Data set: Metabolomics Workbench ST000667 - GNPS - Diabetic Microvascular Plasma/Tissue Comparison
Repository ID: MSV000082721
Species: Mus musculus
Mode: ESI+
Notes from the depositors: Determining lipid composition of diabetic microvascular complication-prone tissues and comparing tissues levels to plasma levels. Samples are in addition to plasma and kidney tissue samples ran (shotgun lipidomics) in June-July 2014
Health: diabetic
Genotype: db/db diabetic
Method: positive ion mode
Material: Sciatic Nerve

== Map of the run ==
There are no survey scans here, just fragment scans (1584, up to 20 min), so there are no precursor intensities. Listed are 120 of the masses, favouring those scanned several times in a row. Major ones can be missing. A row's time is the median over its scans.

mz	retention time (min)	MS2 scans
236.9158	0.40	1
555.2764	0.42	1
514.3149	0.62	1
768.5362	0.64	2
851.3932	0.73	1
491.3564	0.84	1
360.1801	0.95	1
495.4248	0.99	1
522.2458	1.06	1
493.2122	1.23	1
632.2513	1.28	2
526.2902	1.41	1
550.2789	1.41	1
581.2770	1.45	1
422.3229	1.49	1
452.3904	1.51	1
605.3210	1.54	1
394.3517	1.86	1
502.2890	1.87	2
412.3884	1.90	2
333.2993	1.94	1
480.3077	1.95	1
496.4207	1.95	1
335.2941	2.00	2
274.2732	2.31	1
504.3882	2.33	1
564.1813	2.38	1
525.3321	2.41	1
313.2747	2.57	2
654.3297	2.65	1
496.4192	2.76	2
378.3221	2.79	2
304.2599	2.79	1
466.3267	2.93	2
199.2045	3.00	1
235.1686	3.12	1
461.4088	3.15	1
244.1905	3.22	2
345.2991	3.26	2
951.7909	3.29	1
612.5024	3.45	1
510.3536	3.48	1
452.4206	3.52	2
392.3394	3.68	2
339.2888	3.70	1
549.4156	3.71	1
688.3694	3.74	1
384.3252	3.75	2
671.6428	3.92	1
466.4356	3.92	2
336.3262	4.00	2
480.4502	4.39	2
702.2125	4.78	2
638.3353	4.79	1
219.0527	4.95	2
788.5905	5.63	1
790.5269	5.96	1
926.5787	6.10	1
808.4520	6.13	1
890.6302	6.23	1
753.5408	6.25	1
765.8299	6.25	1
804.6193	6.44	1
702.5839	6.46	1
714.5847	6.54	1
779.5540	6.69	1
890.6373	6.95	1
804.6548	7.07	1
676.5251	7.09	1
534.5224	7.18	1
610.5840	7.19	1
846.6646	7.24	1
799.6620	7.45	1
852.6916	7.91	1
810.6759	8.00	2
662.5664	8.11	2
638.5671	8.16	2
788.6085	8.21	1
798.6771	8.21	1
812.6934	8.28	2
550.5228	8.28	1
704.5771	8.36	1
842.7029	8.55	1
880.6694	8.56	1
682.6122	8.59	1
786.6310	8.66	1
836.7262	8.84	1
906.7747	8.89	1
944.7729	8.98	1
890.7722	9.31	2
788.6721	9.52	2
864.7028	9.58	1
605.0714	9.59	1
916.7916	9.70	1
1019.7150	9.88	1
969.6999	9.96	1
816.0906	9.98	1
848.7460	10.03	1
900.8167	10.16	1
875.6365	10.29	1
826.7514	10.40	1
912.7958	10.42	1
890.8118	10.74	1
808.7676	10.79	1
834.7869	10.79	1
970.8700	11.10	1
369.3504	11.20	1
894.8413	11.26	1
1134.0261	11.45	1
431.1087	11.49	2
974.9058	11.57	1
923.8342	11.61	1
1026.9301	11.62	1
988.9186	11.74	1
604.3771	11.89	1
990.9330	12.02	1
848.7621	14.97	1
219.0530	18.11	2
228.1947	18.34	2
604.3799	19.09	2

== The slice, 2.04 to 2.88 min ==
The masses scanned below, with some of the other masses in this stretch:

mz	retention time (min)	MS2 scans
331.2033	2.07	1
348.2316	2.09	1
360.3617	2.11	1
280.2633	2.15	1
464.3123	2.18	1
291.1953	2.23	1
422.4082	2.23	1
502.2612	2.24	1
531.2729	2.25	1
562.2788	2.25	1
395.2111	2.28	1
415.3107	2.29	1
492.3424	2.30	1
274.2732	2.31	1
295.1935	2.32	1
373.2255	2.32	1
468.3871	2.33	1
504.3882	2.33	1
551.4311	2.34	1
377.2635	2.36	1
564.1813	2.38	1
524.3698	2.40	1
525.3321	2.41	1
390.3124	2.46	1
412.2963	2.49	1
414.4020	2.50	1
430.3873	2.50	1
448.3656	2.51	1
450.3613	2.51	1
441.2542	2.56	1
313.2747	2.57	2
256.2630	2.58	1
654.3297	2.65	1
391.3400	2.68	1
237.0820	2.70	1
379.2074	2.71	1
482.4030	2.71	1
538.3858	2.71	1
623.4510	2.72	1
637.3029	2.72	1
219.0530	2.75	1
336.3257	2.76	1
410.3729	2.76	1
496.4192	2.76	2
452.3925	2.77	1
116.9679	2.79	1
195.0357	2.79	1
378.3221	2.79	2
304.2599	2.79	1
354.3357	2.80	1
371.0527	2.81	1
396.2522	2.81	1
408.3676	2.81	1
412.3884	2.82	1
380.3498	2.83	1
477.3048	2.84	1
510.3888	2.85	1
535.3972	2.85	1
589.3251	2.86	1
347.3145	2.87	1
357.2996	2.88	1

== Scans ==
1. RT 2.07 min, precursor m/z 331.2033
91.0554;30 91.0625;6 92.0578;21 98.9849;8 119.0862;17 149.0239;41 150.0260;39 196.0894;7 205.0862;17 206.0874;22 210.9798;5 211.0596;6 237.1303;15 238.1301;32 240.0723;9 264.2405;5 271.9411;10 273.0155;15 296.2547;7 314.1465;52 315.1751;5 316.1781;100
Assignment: The ion is C24H27O+. This ion alone may not settle the call. Some main peaks are unassigned, so the spectrum may be mixed.

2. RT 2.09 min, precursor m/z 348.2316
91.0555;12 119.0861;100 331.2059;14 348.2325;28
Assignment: C24H30NO+; most likely C24H26O as [M+NH4]+. No structure assigned.
Possible structures for C24H26O [M+NH4]+ (probability): 2,4-Bis(1-methyl-1-phenylethyl)phenol, CC(C)(c1ccccc1)c1ccc(O)c(C(C)(C)c2ccccc2)c1 (0.18); 3,5-bis(2-phenylpropan-2-yl)phenol, CC(C)(c1ccccc1)c1cc(O)cc(C(C)(C)c2ccccc2)c1 (0.03); other (0.79)
Peak assignments: 348.2325: precursor; 331.2059: C24H27O+ (loss of NH3); 119.0861: C9H11+; 91.0555: C7H7+

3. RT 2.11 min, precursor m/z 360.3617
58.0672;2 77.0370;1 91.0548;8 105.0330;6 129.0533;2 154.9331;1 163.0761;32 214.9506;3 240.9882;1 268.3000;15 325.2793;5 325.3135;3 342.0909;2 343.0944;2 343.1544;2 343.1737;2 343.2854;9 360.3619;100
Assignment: The ion is C25H46N+.

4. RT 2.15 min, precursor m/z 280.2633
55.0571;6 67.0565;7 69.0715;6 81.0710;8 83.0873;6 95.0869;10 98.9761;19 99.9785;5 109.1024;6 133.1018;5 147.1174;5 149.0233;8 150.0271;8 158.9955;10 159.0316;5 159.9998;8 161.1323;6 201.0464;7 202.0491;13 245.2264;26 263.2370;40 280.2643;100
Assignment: The ion is C18H34NO+. A better scan would help confirm this.

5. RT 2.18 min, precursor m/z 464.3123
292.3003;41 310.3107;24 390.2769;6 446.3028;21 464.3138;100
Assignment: Lipid LPE O-18:2 (C23H46NO6P, [M+H]+); chains and positions are not fixed.
Peak assignments: 464.3138: precursor; 446.3028: C23H45NO5P+ (loss of H2O); 390.2769: C20H41NO4P+ (loss of C3H6O2); 310.3107: C20H40NO+ (loss of C3H7O5P); 292.3003: C20H38N+ (loss of C3H9O6P)

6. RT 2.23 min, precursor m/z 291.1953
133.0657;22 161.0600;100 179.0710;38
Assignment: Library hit: Octinoxate; C18H26O3; [M+H]+; CCCCC(CC)COC(=O)C=Cc1ccc(OC)cc1. Isomers are not excluded.
Peak assignments: 179.0710: C10H11O3+ (*OC(=O)C=Cc1ccc(OC)cc1); 161.0600: C10H9O2+ (*C(=O)C=Cc1ccc(OC)cc1); 133.0657: C9H9O+ (*C=Cc1ccc(OC)cc1)

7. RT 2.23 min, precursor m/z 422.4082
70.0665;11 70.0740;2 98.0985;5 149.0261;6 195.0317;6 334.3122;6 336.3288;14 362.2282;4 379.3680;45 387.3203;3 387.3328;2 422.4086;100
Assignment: Ranked ion formulas (unconfirmed): C26H52N3O+ 0.30.

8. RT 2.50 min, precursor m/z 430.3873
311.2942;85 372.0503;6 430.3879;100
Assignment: The ion is C25H52NO4+.
Possible structures for C25H52NO4 [M]+ (probability): bis(2-hydroxyethyl)-methyl-(2-octadecanoyloxyethyl)azanium, CCCCCCCCCCCCCCCCCC(=O)OCC[N+](C)(CCO)CCO (0.36); other (0.64)
Peak assignments: 430.3879: precursor; 311.2942: C20H39O2+ (loss of C5H13NO2)

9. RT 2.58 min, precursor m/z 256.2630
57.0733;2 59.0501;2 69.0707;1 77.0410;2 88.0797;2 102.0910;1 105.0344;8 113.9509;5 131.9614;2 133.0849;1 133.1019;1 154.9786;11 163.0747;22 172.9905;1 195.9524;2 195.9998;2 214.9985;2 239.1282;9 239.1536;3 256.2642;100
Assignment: Best ion formula, uncertain: C16H34NO+. This spectrum alone may not be enough to confirm it.

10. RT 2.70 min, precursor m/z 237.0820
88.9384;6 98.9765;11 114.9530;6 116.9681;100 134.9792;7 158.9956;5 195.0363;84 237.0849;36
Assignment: Reads as inorganic or metal-containing ion.

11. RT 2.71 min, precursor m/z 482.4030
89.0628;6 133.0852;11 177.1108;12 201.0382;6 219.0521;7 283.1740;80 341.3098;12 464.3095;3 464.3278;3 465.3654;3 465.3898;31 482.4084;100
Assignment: C25H56NO7+; most likely C25H52O7 as [M+NH4]+. No structure assigned. A better scan would help confirm this.
Possible structures for C25H52O7 [M+NH4]+ (probability): CCCCCCCCCCCCCOCCOCCOCCOCCOCCOCCO (0.40); CC(C)CCCCCCCCCCOCCOCCOCCOCCOCCOCCO (0.03); other (0.57)
Peak assignments: 482.4084: precursor; 283.1740: C12H27O7+ (loss of C13H29N)

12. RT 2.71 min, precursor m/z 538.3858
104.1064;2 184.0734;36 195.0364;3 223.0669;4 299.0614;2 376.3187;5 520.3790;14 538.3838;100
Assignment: lysophosphatidylcholine; LPC 19:0; C27H56NO7P; [M+H]+. The spectrum gives chain length, not branching or attachment site.
Peak assignments: 538.3838: precursor; 520.3790: C27H55NO6P+ (loss of H2O); 184.0734: C5H15NO4P+; 104.1064: C5H14NO+

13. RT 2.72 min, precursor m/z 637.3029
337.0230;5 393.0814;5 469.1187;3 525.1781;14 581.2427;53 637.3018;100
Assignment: Best ion formula, uncertain: C33H51O8P2+. This ion alone may not settle the call.
Peak assignments: 637.3018: precursor; 581.2427: C29H43O8P2+ (loss of C4H8); 525.1781: C25H35O8P2+ (loss of C8H16); 469.1187: C21H27O8P2+ (loss of C12H24)

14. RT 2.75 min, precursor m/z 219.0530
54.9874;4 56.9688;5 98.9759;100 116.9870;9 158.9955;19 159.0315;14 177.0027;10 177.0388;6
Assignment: Reads as metal adduct ion.

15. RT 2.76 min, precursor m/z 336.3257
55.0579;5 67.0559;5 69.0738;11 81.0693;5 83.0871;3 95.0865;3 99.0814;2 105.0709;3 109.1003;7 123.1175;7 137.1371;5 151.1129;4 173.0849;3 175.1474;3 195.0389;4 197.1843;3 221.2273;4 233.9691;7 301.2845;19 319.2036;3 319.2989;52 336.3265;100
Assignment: Best ion formula, uncertain: C22H42NO+.
Peak assignments: 336.3265: precursor; 319.2989: C22H39O+ (loss of NH3); 221.2273: C16H29+ (loss of C6H13NO); 175.1474: C13H19+; 151.1129: C10H15O+ (loss of C12H27N); 123.1175: C9H15+; 109.1003: C8H13+; 105.0709: C8H9+; 99.0814: C6H11O+; 95.0865: C7H11+; 81.0693: C6H9+

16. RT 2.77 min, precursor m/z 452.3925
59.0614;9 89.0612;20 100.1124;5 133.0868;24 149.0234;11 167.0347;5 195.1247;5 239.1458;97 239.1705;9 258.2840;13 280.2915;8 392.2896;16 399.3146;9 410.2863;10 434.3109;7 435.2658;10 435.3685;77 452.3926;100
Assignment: The ion is C24H54NO6+. A better scan would help confirm this.

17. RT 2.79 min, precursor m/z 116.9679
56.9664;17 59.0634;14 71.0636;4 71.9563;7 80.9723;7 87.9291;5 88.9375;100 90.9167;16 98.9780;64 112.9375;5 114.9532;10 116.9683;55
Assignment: Reads as inorganic or metal-containing ion.

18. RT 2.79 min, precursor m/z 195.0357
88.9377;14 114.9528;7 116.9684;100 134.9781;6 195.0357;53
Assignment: Reads as inorganic or metal-containing ion.

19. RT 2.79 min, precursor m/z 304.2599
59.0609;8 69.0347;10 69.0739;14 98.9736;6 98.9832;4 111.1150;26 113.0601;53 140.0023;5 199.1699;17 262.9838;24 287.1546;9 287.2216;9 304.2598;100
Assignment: The ion is C18H35NNaO+. This ion alone may not settle the call.

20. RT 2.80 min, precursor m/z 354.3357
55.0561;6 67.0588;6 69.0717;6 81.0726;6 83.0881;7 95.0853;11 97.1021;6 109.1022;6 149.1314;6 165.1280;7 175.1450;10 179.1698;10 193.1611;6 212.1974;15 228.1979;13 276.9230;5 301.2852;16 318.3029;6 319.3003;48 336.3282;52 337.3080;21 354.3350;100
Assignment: Best ion formula, uncertain: C22H44NO2+. This ion alone may not settle the call.

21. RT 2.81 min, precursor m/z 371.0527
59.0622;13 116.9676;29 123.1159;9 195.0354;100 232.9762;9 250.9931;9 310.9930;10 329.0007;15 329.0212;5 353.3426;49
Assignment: Reads as metal adduct ion. A better scan would help confirm this.

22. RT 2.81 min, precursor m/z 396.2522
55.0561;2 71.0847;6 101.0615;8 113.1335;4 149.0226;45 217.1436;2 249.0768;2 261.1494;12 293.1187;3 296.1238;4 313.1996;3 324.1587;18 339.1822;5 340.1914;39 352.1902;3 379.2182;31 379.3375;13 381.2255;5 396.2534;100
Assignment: Precursor loses C4H8 to 340.1914. Fragments with one fitting formula: 113.1335 C8H17+, 71.0847 C5H11+.

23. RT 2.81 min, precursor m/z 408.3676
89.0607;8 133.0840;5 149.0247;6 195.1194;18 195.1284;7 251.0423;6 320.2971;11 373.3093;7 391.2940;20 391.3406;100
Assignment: Tentatively 2-[2-[2-(2-tetradecoxyethoxy)ethoxy]ethoxy]ethanol, CCCCCCCCCCCCCCOCCOCCOCCOCCO or a related isomer (C22H46O5, [M+NH4]+). Class: Organooxygen compounds. A better scan would help confirm this.
Peak assignments: 391.3406: C22H47O5+ (loss of NH3); 320.2971: C21H38NO+

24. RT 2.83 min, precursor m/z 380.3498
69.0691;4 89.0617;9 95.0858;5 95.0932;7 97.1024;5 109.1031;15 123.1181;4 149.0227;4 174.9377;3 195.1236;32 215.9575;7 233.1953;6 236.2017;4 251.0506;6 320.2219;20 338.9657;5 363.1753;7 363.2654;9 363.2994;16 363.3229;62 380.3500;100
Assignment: Best ion formula, uncertain: C24H46NO2+.

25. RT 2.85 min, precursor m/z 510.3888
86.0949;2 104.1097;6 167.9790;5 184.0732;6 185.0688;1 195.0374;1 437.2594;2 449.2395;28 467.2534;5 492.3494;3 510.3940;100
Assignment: The ion is C26H57NO6P+.

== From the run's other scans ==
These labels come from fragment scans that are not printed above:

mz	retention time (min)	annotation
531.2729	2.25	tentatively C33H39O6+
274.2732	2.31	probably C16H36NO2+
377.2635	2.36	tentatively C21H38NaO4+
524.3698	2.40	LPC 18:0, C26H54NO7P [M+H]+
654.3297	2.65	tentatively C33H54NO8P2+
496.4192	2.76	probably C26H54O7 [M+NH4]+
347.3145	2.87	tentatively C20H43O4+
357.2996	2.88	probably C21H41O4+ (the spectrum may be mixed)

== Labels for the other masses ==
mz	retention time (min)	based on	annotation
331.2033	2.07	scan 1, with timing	probably [M+H]+ of the molecule that gives 348.2316 (C24H26O)
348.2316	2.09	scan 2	probably C24H26O [M+NH4]+
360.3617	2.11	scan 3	probably C25H46N+
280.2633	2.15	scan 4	probably C18H34NO+
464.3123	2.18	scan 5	LPE O-18:2, C23H46NO6P [M+H]+
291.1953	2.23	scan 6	putatively Octinoxate, C18H26O3 [M+H]+, usually a lab contaminant
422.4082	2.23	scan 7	no label
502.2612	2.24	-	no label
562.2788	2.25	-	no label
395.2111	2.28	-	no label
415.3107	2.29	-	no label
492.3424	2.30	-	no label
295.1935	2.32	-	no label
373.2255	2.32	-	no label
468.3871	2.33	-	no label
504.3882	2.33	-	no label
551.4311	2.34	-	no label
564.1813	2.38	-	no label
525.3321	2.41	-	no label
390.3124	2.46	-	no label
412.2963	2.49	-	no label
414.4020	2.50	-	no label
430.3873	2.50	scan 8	C25H52NO4+
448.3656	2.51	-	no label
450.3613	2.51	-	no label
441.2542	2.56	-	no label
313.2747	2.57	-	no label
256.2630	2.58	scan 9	tentatively C16H34NO+
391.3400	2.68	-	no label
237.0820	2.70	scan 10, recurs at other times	probably an inorganic or metal-containing ion (perhaps background, or a peak's tail)
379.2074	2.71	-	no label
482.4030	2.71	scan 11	probably C25H52O7 [M+NH4]+
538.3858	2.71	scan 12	LPC 19:0, C27H56NO7P [M+H]+
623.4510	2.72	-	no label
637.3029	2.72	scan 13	tentatively C33H51O8P2+
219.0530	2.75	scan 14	probably a metal adduct ion
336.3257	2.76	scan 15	tentatively C22H42NO+
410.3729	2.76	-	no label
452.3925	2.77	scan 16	probably C24H54NO6+
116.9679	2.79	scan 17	probably an inorganic or metal-containing ion
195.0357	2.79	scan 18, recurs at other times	probably an inorganic or metal-containing ion (perhaps background, or a peak's tail)
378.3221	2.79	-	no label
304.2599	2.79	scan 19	probably C18H35NNaO+
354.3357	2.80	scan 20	tentatively C22H44NO2+
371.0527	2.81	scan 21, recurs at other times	probably a metal adduct ion (perhaps background, or a peak's tail)
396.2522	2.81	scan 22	no label
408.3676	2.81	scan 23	tentatively 2-[2-[2-(2-tetradecoxyethoxy)ethoxy]ethoxy]ethanol or an isomer, C22H46O5 [M+NH4]+, usually a lab contaminant
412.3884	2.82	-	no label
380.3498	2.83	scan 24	tentatively C24H46NO2+
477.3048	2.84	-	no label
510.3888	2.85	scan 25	probably C26H57NO6P+
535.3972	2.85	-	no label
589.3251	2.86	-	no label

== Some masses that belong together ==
- At 2.09 min, 2 masses probably come from one molecule, C24H26O: 348.2316 [M+NH4]+ and 331.2033 [M+H]+.